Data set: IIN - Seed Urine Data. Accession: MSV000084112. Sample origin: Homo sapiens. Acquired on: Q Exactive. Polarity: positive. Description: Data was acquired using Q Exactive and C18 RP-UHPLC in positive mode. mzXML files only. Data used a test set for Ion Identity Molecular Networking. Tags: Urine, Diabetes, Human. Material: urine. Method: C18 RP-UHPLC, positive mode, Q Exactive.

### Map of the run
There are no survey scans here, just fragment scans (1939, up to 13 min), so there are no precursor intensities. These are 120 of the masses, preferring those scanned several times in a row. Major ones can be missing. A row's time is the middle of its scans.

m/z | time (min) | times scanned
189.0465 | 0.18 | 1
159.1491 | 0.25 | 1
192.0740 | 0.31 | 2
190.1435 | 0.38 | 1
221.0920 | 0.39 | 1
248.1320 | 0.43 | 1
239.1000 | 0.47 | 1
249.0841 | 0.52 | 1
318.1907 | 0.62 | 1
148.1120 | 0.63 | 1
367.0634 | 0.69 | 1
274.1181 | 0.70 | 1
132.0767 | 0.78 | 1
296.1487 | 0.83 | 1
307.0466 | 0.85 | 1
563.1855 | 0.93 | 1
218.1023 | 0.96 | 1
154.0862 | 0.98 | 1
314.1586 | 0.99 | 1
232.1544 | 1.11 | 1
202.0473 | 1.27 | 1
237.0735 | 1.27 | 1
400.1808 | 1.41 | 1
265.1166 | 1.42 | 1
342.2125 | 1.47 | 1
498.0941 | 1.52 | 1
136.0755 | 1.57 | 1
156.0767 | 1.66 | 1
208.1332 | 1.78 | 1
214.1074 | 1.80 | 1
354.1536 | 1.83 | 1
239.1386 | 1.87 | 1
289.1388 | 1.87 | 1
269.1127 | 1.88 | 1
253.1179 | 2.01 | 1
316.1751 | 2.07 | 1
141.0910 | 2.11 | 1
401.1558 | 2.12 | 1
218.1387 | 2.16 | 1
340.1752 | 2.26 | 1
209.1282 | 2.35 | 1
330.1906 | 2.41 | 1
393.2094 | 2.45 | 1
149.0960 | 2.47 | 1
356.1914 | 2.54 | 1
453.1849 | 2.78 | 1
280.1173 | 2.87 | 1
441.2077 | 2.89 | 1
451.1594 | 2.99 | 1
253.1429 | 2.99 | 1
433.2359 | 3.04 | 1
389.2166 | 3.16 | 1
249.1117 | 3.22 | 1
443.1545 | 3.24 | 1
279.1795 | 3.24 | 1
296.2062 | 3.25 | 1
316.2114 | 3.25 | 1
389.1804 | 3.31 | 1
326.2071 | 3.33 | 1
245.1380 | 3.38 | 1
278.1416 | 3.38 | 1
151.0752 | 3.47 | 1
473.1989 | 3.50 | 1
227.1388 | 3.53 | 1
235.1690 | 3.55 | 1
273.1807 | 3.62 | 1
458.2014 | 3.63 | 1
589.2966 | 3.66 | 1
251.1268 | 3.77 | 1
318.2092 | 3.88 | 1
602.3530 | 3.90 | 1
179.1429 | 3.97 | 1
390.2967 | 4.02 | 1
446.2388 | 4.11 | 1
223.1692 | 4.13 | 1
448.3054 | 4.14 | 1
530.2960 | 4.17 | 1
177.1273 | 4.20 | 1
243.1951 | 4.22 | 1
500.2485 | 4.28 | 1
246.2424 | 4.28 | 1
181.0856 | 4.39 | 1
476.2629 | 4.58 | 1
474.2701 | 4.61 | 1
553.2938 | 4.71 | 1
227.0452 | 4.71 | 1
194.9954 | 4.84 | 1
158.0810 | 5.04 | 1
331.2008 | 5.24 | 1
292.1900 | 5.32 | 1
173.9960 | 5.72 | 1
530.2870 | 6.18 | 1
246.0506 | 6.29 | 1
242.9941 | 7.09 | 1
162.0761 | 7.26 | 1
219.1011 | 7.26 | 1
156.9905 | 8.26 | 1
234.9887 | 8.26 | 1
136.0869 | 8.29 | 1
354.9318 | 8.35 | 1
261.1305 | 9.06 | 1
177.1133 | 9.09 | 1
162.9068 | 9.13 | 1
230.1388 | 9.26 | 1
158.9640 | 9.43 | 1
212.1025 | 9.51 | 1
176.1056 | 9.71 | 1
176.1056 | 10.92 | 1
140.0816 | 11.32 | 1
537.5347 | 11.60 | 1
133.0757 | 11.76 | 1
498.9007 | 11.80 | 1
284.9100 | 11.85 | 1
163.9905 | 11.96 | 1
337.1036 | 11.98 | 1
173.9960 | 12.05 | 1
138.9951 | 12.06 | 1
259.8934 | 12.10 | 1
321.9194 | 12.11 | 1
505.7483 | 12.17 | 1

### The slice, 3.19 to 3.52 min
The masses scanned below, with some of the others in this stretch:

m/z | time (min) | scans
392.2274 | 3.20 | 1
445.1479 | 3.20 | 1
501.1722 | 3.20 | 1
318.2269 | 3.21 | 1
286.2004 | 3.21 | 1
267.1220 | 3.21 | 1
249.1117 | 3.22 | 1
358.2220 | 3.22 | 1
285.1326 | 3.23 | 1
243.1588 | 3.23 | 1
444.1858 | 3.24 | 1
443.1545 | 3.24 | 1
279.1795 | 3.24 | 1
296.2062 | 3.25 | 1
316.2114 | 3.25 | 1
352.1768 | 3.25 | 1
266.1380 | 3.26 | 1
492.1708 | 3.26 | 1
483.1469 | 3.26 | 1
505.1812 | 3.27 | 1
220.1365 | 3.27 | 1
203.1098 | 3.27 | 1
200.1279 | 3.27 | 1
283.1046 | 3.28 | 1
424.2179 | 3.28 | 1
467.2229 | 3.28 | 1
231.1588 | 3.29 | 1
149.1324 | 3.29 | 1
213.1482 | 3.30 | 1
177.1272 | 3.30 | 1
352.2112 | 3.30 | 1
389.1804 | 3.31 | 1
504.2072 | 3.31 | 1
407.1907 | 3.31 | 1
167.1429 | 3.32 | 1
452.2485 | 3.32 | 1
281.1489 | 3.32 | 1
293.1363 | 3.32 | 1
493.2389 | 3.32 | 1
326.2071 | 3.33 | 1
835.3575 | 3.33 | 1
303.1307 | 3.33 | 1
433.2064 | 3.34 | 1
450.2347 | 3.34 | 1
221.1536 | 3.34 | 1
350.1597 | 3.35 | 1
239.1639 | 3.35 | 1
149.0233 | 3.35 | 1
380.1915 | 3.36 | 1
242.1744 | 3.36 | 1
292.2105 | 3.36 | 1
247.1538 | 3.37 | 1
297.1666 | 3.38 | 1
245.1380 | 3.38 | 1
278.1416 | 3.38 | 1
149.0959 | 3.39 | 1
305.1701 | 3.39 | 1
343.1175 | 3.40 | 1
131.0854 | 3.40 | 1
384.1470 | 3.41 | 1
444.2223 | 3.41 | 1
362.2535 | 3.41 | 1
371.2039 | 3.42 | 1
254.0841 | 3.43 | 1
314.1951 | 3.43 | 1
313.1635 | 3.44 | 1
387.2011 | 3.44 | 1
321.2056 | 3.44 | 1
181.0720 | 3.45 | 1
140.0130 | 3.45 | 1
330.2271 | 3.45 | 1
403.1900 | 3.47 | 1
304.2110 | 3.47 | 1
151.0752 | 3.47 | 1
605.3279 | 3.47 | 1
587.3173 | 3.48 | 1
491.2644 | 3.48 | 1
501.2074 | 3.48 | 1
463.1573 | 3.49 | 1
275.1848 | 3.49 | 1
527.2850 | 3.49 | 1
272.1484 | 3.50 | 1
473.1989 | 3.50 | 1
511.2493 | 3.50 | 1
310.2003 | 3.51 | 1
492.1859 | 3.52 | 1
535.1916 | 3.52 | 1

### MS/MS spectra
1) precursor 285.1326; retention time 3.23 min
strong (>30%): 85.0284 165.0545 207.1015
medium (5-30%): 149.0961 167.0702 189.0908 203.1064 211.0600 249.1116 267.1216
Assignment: C14H21O6+; most likely C14H20O6 as [M+H]+. No structure assigned. (p = 0.99).
Fragment ions:
- 267.1216 C14H19O5+ loss of H2O
- 249.1116 C14H17O4+ loss of 2 H2O
- 211.0600 C10H11O5+ loss of C4H10O
- 207.1015 C12H15O3+ loss of C2H6O3
- 203.1064 C13H15O2+
- 189.0908 C12H13O2+
- 167.0702 C9H11O3+
- 165.0545 C9H9O3+
- 149.0961 C10H13O+
- 85.0284 C4H5O2+
Candidates for C14H20O6 [M+H]+, with the chance of each:
- Cc1c(CCCC(C)O)oc(CCC(=O)O)c1C(=O)O, p=0.21
- not listed, p=0.79

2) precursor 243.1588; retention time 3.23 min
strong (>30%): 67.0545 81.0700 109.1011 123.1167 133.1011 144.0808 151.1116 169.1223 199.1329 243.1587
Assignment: Ion formula probably C13H23O4+. (p = 0.78).
Fragment ions:
- 243.1587 C13H23O4+ (precursor)
- 199.1329 C11H19O3+ loss of C2H4O
- 169.1223 C10H17O2+ loss of C3H6O2
- 151.1116 C10H15O+ loss of C3H8O3
- 133.1011 C10H13+
- 123.1167 C9H15+
- 109.1011 C8H13+
- 81.0700 C6H9+
- 67.0545 C5H7+

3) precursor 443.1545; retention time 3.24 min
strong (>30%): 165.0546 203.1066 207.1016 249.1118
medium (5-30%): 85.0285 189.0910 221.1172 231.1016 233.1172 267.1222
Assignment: The ion is C20H27O11+. (p = 0.99).
Fragment ions:
- 267.1222 C14H19O5+
- 249.1118 C14H17O4+
- 233.1172 C14H17O3+
- 231.1016 C14H15O3+
- 221.1172 C13H17O3+
- 207.1016 C12H15O3+
- 203.1066 C13H15O2+
- 189.0910 C12H13O2+
- 165.0546 C9H9O3+
- 85.0285 C4H5O2+

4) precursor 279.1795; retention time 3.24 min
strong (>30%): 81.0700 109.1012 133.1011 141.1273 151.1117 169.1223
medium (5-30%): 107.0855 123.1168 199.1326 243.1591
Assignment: C13H27O6+; most likely C13H26O6 as [M+H]+. No structure assigned. (p = 0.94).
Fragment ions:
- 243.1591 C13H23O4+ loss of 2 H2O
- 199.1326 C11H19O3+
- 169.1223 C10H17O2+
- 151.1117 C10H15O+
- 141.1273 C9H17O+
- 133.1011 C10H13+
- 123.1168 C9H15+
- 109.1012 C8H13+
- 107.0855 C8H11+
- 81.0700 C6H9+

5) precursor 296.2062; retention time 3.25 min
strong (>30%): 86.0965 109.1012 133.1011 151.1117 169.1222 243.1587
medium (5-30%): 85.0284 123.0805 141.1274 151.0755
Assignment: Comes out with scan 4, and the two masses fit one molecule, C13H26O6, as [M+H]+ there and [M+NH4]+ here. So this ion is probably C13H30NO6+.
Fragment ions:
- 243.1587 C13H23O4+ loss of 2 H2O + NH3
- 169.1222 C10H17O2+
- 151.1117 C10H15O+
- 151.0755 C9H11O2+
- 141.1274 C9H17O+
- 133.1011 C10H13+
- 123.0805 C8H11O+
- 109.1012 C8H13+
- 85.0284 C4H5O2+

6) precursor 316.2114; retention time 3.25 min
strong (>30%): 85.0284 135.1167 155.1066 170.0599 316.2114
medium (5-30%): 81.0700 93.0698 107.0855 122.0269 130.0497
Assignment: acylcarnitine; CAR 9:1;O; C16H29NO5; [M+H]+.
Fragment ions:
- 316.2114 C16H30NO5+ (precursor)
- 155.1066 C9H15O2+
- 135.1167 C10H15+
- 130.0497 C5H8NO3+
- 107.0855 C8H11+
- 93.0698 C7H9+
- 85.0284 C4H5O2+
- 81.0700 C6H9+

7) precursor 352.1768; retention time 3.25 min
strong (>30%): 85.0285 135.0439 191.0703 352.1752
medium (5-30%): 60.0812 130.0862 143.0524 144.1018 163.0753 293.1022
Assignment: C18H26NO6+; most likely C18H25NO6 as [M+H]+. No structure assigned. (p = 0.76).
Fragment ions:
- 352.1752 C18H26NO6+ (precursor)
- 293.1022 C15H17O6+ loss of C3H9N
- 191.0703 C11H11O3+
- 163.0753 C10H11O2+
- 144.1018 C7H14NO2+
- 135.0439 C8H7O2+
- 130.0862 C6H12NO2+
- 85.0285 C4H5O2+
- 60.0812 C3H10N+
Candidates for C18H25NO6 [M+H]+, with the chance of each:
- COc1ccc(C(=O)CCC(=O)OC(CC(=O)[O-])C[N+](C)(C)C)cc1 (in silico), p=0.09
- COc1cccc(C(=O)CCC(=O)OC(CC(=O)[O-])C[N+](C)(C)C)c1 (in silico), p=0.04
- not listed, p=0.87

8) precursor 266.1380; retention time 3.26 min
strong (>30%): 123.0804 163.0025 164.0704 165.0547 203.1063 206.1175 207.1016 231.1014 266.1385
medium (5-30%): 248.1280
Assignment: The ion is C14H20NO4+. (p = 0.98).
Fragment ions:
- 266.1385 C14H20NO4+ (precursor)
- 248.1280 C14H18NO3+ loss of H2O
- 231.1014 C14H15O3+ loss of H2O + NH3
- 207.1016 C12H15O3+ loss of C2H5NO
- 206.1175 C12H16NO2+ loss of C2H4O2
- 203.1063 C13H15O2+ loss of CH5NO2
- 165.0547 C9H9O3+
- 164.0704 C9H10NO2+
- 123.0804 C8H11O+

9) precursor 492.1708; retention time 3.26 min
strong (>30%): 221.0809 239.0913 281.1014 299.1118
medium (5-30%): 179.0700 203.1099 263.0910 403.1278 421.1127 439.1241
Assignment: C20H30NO13+; most likely C20H26O13 as [M+NH4]+. No structure assigned. (p = 0.98).
Fragment ions:
- 439.1241 C20H23O11+ loss of 2 H2O + NH3
- 421.1127 C20H21O10+
- 299.1118 C14H19O7+
- 281.1014 C14H17O6+
- 263.0910 C14H15O5+
- 239.0913 C12H15O5+
- 221.0809 C12H13O4+
- 179.0700 C10H11O3+

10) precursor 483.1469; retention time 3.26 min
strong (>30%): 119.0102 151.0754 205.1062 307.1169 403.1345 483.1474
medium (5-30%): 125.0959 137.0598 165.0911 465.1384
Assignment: The ion is C20H28NaO12+. This scan alone may not settle the call. (p = 0.92).
Fragment ions:
- 483.1474 C20H28NaO12+ (precursor)
- 465.1384 C20H26NaO11+ loss of H2O
- 307.1169 C16H19O6+
- 205.1062 C9H17O5+
- 165.0911 C10H13O2+
- 151.0754 C9H11O2+
- 137.0598 C8H9O2+
- 125.0959 C8H13O+
- 119.0102 C5H4NaO2+

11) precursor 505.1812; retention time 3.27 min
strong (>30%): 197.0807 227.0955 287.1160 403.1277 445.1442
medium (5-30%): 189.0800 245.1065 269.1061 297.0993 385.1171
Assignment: No annotation.

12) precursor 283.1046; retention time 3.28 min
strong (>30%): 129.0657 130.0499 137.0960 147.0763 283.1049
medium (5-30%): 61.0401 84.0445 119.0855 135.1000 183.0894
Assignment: Fragments with one fitting formula: 147.0763 C5H11N2O3+, 137.0960 C9H13O+, 130.0499 C5H8NO3+, 129.0657 C5H9N2O2+, 119.0855 C9H11+, 84.0445 C4H6NO+. Often a marker: 84.0445 (glutamate or glutamine fragment); isomers are possible.

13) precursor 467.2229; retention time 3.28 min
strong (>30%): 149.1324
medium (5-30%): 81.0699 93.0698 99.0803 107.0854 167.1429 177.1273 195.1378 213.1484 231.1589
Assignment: Ion formula probably C19H35N2O11+. (p = 0.77).
Fragment ions:
- 231.1589 C12H23O4+
- 213.1484 C12H21O3+
- 195.1378 C12H19O2+
- 177.1273 C12H17O+
- 167.1429 C11H19O+
- 149.1324 C11H17+
- 107.0854 C8H11+
- 99.0803 C6H11O+
- 93.0698 C7H9+
- 81.0699 C6H9+

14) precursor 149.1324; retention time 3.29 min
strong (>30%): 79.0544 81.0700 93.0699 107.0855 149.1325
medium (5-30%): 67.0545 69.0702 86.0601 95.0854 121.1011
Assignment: The ion is C11H17+. (p = 1.00).
Fragment ions:
- 149.1325 C11H17+ (precursor)
- 121.1011 C9H13+ loss of C2H4
- 107.0855 C8H11+ loss of C3H6
- 95.0854 C7H11+ loss of C4H6
- 93.0699 C7H9+ loss of C4H8
- 81.0700 C6H9+ loss of C5H8
- 79.0544 C6H7+ loss of C5H10
- 69.0702 C5H9+ loss of C6H8
- 67.0545 C5H7+ loss of C6H10

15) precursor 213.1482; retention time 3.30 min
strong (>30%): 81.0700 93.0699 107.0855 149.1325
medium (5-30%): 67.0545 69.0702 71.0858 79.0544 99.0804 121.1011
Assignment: The ion is C12H21O3+. (p = 1.00).
Fragment ions:
- 149.1325 C11H17+ loss of CH2O2 + H2O
- 121.1011 C9H13+ loss of C3H8O3
- 107.0855 C8H11+
- 99.0804 C6H11O+
- 93.0699 C7H9+
- 81.0700 C6H9+
- 79.0544 C6H7+
- 71.0858 C5H11+
- 69.0702 C5H9+
- 67.0545 C5H7+

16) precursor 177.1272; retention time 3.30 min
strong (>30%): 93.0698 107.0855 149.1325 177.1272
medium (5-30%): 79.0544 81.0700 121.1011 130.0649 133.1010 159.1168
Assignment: The ion is C12H17O+. (p = 1.00).
Fragment ions:
- 177.1272 C12H17O+ (precursor)
- 159.1168 C12H15+ loss of H2O
- 149.1325 C11H17+ loss of CO
- 133.1010 C10H13+ loss of C2H4O
- 121.1011 C9H13+ loss of C3H4O
- 107.0855 C8H11+ loss of C4H6O
- 93.0698 C7H9+ loss of C5H8O
- 81.0700 C6H9+ loss of C6H8O
- 79.0544 C6H7+ loss of C6H10O

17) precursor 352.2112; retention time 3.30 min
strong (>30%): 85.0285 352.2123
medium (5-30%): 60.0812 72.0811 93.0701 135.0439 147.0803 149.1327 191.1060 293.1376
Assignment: C19H30NO5+; most likely C19H29NO5 as [M+H]+. No structure assigned. (p = 0.79).
Fragment ions:
- 352.2123 C19H30NO5+ (precursor)
- 293.1376 C16H21O5+ loss of C3H9N
- 191.1060 C12H15O2+
- 149.1327 C11H17+
- 147.0803 C10H11O+
- 135.0439 C8H7O2+
- 93.0701 C7H9+
- 85.0285 C4H5O2+
- 72.0811 C4H10N+
- 60.0812 C3H10N+

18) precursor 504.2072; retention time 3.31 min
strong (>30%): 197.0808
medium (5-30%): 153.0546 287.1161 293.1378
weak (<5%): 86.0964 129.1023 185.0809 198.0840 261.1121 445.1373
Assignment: C22H34NO12+; most likely C22H30O12 as [M+NH4]+. No structure assigned. (p = 0.97).
Fragment ions:
- 293.1378 C16H21O5+
- 261.1121 C15H17O4+
- 197.0808 C10H13O4+
- 153.0546 C8H9O3+

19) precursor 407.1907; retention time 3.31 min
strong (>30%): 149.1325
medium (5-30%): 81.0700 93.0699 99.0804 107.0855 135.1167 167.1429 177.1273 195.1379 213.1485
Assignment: The ion is C18H31O10+. (p = 0.99).
Fragment ions:
- 213.1485 C12H21O3+
- 195.1379 C12H19O2+
- 177.1273 C12H17O+
- 167.1429 C11H19O+
- 149.1325 C11H17+
- 135.1167 C10H15+
- 107.0855 C8H11+
- 99.0804 C6H11O+
- 93.0699 C7H9+
- 81.0700 C6H9+

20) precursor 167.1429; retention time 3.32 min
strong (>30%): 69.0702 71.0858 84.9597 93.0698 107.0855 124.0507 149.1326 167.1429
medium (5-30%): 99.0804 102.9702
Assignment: Mass differences fit H2O to 149.1326, C5H8 to 99.0804. Fragments with one fitting formula: 149.1326 C11H17+, 107.0855 C8H11+, 99.0804 C6H11O+, 93.0698 C7H9+, 71.0858 C5H11+, 69.0702 C5H9+.

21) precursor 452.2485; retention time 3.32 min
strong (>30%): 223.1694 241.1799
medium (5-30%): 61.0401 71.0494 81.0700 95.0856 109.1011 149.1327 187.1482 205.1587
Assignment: C20H38NO10+; most likely C20H34O10 as [M+NH4]+. No structure assigned. (p = 0.79).
Fragment ions:
- 241.1799 C14H25O3+
- 223.1694 C14H23O2+
- 205.1587 C14H21O+
- 187.1482 C14H19+
- 149.1327 C11H17+
- 109.1011 C8H13+
- 95.0856 C7H11+
- 81.0700 C6H9+
- 71.0494 C4H7O+

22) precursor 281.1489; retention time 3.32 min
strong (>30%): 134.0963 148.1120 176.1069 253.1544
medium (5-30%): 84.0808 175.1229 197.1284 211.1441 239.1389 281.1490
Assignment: Ion formula probably C14H21N2O4+. (p = 0.83).
Fragment ions:
- 281.1490 C14H21N2O4+ (precursor)
- 253.1544 C13H21N2O3+ loss of CO
- 239.1389 C12H19N2O3+ loss of C2H2O
- 211.1441 C11H19N2O2+ loss of C3H2O2
- 197.1284 C10H17N2O2+ loss of C4H4O2
- 176.1069 C11H14NO+
- 175.1229 C11H15N2+
- 148.1120 C10H14N+
- 134.0963 C9H12N+
- 84.0808 C5H10N+

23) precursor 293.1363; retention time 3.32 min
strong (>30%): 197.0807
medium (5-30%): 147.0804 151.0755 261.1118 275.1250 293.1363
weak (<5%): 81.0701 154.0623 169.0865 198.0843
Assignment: Mass differences fit H2O to 275.1250. Fragments with one fitting formula: 151.0755 C9H11O2+. Candidate ion formulas, none certain: C14H22NaO5+, score 0.19.

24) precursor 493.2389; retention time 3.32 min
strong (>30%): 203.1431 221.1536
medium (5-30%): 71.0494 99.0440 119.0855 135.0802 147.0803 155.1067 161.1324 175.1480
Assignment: Candidate ion formulas, none certain: C21H37N2O11+, score 0.64. Under C21H37N2O11+: assigned product ions: 221.1536 C14H21O2+, 203.1431 C14H19O+, 175.1480 C13H19+, 161.1324 C12H17+, 155.1067 C9H15O2+, 147.0803 C10H11O+, 135.0802 C9H11O+, 119.0855 C9H11+, 99.0440 C5H7O2+, 71.0494 C4H7O+.

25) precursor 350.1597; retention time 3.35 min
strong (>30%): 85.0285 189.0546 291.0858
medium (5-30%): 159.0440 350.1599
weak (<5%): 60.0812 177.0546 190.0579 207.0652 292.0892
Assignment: The ion is C18H24NO6+. (p = 0.92).
Fragment ions:
- 350.1599 C18H24NO6+ (precursor)
- 291.0858 C15H15O6+ loss of C3H9N
- 207.0652 C11H11O4+
- 189.0546 C11H9O3+
- 177.0546 C10H9O3+
- 159.0440 C10H7O2+
- 85.0285 C4H5O2+

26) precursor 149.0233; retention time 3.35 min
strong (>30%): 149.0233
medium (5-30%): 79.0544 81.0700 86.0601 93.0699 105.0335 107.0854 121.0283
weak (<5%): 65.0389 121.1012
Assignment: The ion is C8H5O3+.

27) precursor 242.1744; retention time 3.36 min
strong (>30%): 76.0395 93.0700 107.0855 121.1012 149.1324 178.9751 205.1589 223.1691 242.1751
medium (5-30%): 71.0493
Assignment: The ion is C13H24NO3+. (p = 0.97).
Fragment ions:
- 242.1751 C13H24NO3+ (precursor)
- 149.1324 C11H17+ loss of C2H7NO3
- 121.1012 C9H13+
- 107.0855 C8H11+
- 93.0700 C7H9+
- 76.0395 C2H6NO2+
- 71.0493 C4H7O+

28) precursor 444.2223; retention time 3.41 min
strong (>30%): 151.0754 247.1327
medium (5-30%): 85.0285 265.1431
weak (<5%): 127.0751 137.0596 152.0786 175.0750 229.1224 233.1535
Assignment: C21H34NO9+; most likely C21H30O9 as [M+NH4]+. No structure assigned. (p = 0.99).
Fragment ions:
- 265.1431 C15H21O4+
- 247.1327 C15H19O3+
- 151.0754 C9H11O2+
- 85.0285 C4H5O2+
Candidates for C21H30O9 [M+NH4]+, with the chance of each:
- gamma-CEHC Glc, Cc1c(OC2OC(CO)C(O)C(O)C2O)cc2c(c1C)OC(C)(CCC(=O)O)CC2, p=0.37
- not listed, p=0.63

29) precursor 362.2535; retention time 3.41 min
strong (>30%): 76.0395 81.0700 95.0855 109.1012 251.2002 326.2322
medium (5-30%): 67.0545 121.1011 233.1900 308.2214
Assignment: C18H36NO6+; most likely C18H35NO6 as [M+H]+. No structure assigned. (p = 0.99). Likely class: Carboxylic acids and derivatives.
Fragment ions:
- 326.2322 C18H32NO4+ loss of 2 H2O
- 308.2214 C18H30NO3+ loss of 3 H2O
- 251.2002 C16H27O2+
- 233.1900 C16H25O+
- 121.1011 C9H13+
- 109.1012 C8H13+
- 95.0855 C7H11+
- 81.0700 C6H9+
- 76.0395 C2H6NO2+
- 67.0545 C5H7+
Candidates for C18H35NO6 [M+H]+, with the chance of each:
- O=C(O)CNC(=O)CCCCCCCC(O)C(O)CCCCCCO (in silico), p=0.16
- not listed, p=0.84

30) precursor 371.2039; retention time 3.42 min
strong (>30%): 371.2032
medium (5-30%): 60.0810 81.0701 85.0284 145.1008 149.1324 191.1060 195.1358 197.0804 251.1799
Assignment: Fragments with one fitting formula: 149.1324 C11H17+, 145.1008 C11H13+, 85.0284 C4H5O2+, 81.0701 C6H9+, 60.0810 C3H10N+. Often a marker: 85.0284 (the acylcarnitine marker); isomers are possible.

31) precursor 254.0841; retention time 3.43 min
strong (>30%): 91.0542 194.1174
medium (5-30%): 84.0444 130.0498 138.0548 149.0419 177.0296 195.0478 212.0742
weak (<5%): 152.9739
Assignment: Tentatively Benzylmercapturic acid, CC(=O)NC(CSCc1ccccc1)C(=O)O (C12H15NO3S, [M+H]+). (p = 0.59).
Fragment ions:
- 212.0742 C10H14NO2S+ loss of C2H2O
- 195.0478 C10H11O2S+ loss of C2H5NO
- 194.1174 C11H16NO2+ loss of COS
- 149.0419 C9H9S+
- 138.0548 C7H8NO2+
- 130.0498 C5H8NO3+
- 91.0542 C7H7+
- 84.0444 C4H6NO+
Candidates for C12H15NO3S [M+H]+, with the chance of each:
- Benzylmercapturic acid, CC(=O)NC(CSCc1ccccc1)C(=O)O, p=0.59
- not listed, p=0.41

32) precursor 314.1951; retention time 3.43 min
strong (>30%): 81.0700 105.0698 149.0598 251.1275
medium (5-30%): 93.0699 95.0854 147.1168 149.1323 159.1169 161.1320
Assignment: Ion formula probably C16H28NO5+. The call may need more than this one scan. (p = 0.52).
Fragment ions:
- 251.1275 C14H19O4+
- 161.1320 C12H17+
- 159.1169 C12H15+
- 149.1323 C11H17+
- 149.0598 C9H9O2+
- 147.1168 C11H15+
- 105.0698 C8H9+
- 95.0854 C7H11+
- 93.0699 C7H9+
- 81.0700 C6H9+

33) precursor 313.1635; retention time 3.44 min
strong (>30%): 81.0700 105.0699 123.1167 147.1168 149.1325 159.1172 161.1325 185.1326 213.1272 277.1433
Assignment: Level 4: C16H25O6+.
Fragment ions:
- 277.1433 C16H21O4+ loss of 2 H2O
- 213.1272 C15H17O+
- 185.1326 C14H17+
- 161.1325 C12H17+
- 159.1172 C12H15+
- 149.1325 C11H17+
- 147.1168 C11H15+
- 123.1167 C9H15+
- 105.0699 C8H9+
- 81.0700 C6H9+

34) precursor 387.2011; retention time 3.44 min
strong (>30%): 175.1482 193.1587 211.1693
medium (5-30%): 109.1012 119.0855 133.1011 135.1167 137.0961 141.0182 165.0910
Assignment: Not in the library, but it fragments like 2-Cyclohexen-1-one, 3-[3-(beta-D-glucopyranosyloxy)butyl]-2,4,4-trimethyl- (CC(CC=C1C(C)C(=O)CCC1(C)C)OC1OC(CO)C(O)C(O)C1O) offset by +13.9793 = +O -H2. That gives C19H30O8 ([M+H]+). Suggests CH2 oxidized to a carbonyl. The scaffold is a hypothesis.
Fragment ions:
- 211.1693 C13H23O2+
- 193.1587 C13H21O+
- 175.1482 C13H19+
- 165.0910 C10H13O2+
- 141.0182 C6H5O4+
- 137.0961 C9H13O+
- 135.1167 C10H15+
- 133.1011 C10H13+
- 119.0855 C9H11+
- 109.1012 C8H13+

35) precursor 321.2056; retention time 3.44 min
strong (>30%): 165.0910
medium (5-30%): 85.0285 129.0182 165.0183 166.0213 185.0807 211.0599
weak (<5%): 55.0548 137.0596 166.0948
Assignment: Level 3: C19H28O4 | [M+H]+ | 5'-Carboxy-alpha-chromanol or isomer | Cc1c(C)c2c(c(C)c1O)CCC(C)(CCCC(C)C(=O)O)O2. Compound class: Benzopyrans.
Fragment ions:
- 165.0910 C10H13O2+
- 55.0548 C4H7+

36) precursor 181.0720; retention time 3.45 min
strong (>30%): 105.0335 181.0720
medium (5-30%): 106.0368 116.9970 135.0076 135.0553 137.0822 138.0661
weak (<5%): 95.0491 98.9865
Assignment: The ion is C7H9N4O2+.

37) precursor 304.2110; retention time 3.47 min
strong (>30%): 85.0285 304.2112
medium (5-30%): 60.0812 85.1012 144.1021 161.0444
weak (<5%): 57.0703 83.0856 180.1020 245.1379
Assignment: Level 3: CAR 8:0;O | C15H29NO5 | [M+H]+.
Fragment ions:
- 304.2112 C15H30NO5+ (precursor)
- 245.1379 C12H21O5+ loss of C3H9N
- 161.0444 C6H9O5+
- 144.1021 C7H14NO2+
- 85.1012 C6H13+
- 85.0285 C4H5O2+
- 60.0812 C3H10N+

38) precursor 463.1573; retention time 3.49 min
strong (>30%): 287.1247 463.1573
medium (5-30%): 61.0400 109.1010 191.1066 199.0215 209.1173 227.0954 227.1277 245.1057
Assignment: C21H28NaO10+; most likely C21H28O10 as [M+Na]+. No structure assigned. (p = 0.97).
Fragment ions:
- 463.1573 C21H28NaO10+ (precursor)
- 287.1247 C15H20NaO4+
- 227.1277 C12H19O4+
- 209.1173 C12H17O3+
- 199.0215 C6H8NaO6+
- 191.1066 C12H15O2+
- 109.1010 C8H13+

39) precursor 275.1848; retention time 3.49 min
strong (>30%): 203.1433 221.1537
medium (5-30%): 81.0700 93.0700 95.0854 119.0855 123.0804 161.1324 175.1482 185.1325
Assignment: [M+H]+ of C14H26O5; a weak lead is 7-hydroxytetradecanedioic acid, O=C(O)CCCCCCC(O)CCCCCC(=O)O or something close to it. (p = 0.50).
Fragment ions:
- 221.1537 C14H21O2+ loss of 3 H2O
- 203.1433 C14H19O+
- 185.1325 C14H17+
- 175.1482 C13H19+
- 161.1324 C12H17+
- 123.0804 C8H11O+
- 119.0855 C9H11+
- 95.0854 C7H11+
- 93.0700 C7H9+
- 81.0700 C6H9+
Candidates for C14H26O5 [M+H]+, with the chance of each:
- 7-hydroxytetradecanedioic acid, O=C(O)CCCCCCC(O)CCCCCC(=O)O, p=0.20
- 3-hydroxytetradecanedioic acid, O=C(O)CCCCCCCCCCC(O)CC(=O)O, p=0.06
- 5-hydroxytetradecanedioic acid, O=C(O)CCCCCCCCC(O)CCCC(=O)O, p=0.05
- not listed, p=0.69

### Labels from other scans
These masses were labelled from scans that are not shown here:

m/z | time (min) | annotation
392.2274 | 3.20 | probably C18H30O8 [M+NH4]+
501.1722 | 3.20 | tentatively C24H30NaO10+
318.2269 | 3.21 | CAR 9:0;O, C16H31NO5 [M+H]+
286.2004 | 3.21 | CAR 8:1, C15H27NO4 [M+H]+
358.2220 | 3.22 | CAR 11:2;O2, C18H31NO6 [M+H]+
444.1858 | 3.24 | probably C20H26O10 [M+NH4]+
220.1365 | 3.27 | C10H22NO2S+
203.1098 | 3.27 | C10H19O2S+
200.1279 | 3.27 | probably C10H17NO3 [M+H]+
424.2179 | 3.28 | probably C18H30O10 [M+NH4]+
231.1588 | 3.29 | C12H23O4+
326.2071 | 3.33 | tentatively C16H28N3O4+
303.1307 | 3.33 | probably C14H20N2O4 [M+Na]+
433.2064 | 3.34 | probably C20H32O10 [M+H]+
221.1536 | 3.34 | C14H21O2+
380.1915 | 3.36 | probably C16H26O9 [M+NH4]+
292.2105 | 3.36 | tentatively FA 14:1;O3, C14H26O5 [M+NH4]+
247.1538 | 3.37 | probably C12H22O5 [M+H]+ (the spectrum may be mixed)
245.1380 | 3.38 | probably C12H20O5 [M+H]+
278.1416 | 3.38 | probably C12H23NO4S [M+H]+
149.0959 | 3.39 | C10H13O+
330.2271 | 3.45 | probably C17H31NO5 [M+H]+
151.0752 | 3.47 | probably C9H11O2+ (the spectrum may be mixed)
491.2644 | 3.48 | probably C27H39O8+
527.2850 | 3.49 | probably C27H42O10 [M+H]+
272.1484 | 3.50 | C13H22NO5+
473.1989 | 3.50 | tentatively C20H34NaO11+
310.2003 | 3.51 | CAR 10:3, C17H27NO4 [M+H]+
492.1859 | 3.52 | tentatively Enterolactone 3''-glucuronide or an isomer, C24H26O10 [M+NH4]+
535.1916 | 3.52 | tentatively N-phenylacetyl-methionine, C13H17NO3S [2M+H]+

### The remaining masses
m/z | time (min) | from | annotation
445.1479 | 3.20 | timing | probably [M+K]+ of the molecule that gives 424.2179 (C18H30O10)
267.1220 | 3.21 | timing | probably [M+H-H2O]+ of the molecule that gives 285.1326 (C14H20O6)
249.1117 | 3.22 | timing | probably [M+H-2H2O]+ of the molecule that gives 285.1326 (C14H20O6)
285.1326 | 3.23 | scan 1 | probably C14H20O6 [M+H]+
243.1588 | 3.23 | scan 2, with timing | probably [M+H-2H2O]+ of the molecule that gives 279.1795 (C13H26O6)
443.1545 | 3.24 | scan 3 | C20H27O11+
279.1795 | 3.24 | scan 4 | probably C13H26O6 [M+H]+
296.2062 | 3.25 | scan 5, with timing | probably [M+NH4]+ of the molecule that gives 279.1795 (C13H26O6)
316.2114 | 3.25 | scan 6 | CAR 9:1;O, C16H29NO5 [M+H]+
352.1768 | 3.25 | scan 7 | probably C18H25NO6 [M+H]+
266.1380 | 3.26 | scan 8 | C14H20NO4+
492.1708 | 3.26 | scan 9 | probably C20H26O13 [M+NH4]+
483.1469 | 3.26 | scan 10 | probably C20H28NaO12+
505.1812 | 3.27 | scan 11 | unknown
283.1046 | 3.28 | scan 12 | unknown
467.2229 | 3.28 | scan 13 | tentatively C19H35N2O11+
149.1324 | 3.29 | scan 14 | C11H17+
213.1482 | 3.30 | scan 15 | C12H21O3+
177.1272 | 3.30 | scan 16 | C12H17O+
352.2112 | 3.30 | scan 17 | probably C19H29NO5 [M+H]+
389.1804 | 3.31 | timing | probably [M+H-H2O]+ of the molecule that gives 424.2179 (C18H30O10)
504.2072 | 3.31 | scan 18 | probably C22H30O12 [M+NH4]+
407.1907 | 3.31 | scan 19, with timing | probably [M+H]+ of the molecule that gives 424.2179 (C18H30O10)
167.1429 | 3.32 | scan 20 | unknown
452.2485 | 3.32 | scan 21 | probably C20H34O10 [M+NH4]+
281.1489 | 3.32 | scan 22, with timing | probably [M+H]+ of the molecule that gives 303.1307 (C14H20N2O4)
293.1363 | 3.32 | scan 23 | unknown
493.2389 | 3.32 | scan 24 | unknown
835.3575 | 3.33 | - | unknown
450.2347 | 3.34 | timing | probably [M+NH4]+ of the molecule that gives 433.2064 (C20H32O10)
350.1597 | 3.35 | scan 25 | C18H24NO6+
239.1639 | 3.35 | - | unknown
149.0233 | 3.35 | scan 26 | probably C8H5O3+
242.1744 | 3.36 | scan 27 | C13H24NO3+
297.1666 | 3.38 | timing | probably [M+Na]+ of the molecule that gives 292.2105 (tentatively FA 14:1;O3)
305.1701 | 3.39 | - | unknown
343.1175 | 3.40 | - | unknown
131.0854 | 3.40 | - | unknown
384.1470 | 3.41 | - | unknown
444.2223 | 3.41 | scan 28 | probably C21H30O9 [M+NH4]+
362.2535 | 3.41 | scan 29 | probably C18H35NO6 [M+H]+
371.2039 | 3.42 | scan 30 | unknown
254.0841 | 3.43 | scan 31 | tentatively Benzylmercapturic acid, C12H15NO3S [M+H]+
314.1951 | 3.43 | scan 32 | tentatively C16H28NO5+
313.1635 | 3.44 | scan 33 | C16H25O6+
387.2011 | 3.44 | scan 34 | probably C19H30O8 [M+H]+
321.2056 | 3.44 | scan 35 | tentatively 5'-Carboxy-alpha-chromanol or an isomer, C19H28O4 [M+H]+
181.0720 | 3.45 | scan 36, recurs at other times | probably C7H9N4O2+ (perhaps background, or a peak's tail)
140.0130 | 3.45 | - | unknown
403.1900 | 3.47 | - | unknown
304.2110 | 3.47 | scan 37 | CAR 8:0;O, C15H29NO5 [M+H]+
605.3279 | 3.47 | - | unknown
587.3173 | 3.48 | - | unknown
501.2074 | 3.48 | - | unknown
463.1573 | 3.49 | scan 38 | probably C21H28O10 [M+Na]+
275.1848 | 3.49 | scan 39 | tentatively 7-hydroxytetradecanedioic acid or an isomer, C14H26O5 [M+H]+
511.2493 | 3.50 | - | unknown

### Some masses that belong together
- At 3.23 min, 3 masses probably come from one molecule, C14H20O6: 285.1326 [M+H]+, 267.1220 [M+H-H2O]+ and 249.1117 [M+H-2H2O]+.
- At 3.24 min, 3 masses probably come from one molecule, C13H26O6: 279.1795 [M+H]+, 296.2062 [M+NH4]+ and 243.1588 [M+H-2H2O]+.
- At 3.28 min, 4 masses probably come from one molecule, C18H30O10: 424.2179 [M+NH4]+, 407.1907 [M+H]+, 445.1479 [M+K]+ and 389.1804 [M+H-H2O]+.
- At 3.33 min, 2 masses probably come from one molecule, C14H20N2O4: 303.1307 [M+Na]+ and 281.1489 [M+H]+.
- At 3.34 min, 2 masses probably come from one molecule, C20H32O10: 433.2064 [M+H]+ and 450.2347 [M+NH4]+.
- At 3.36 min, 2 masses probably come from one molecule, tentatively FA 14:1;O3 (C14H26O5): 292.2105 [M+NH4]+ and 297.1666 [M+Na]+.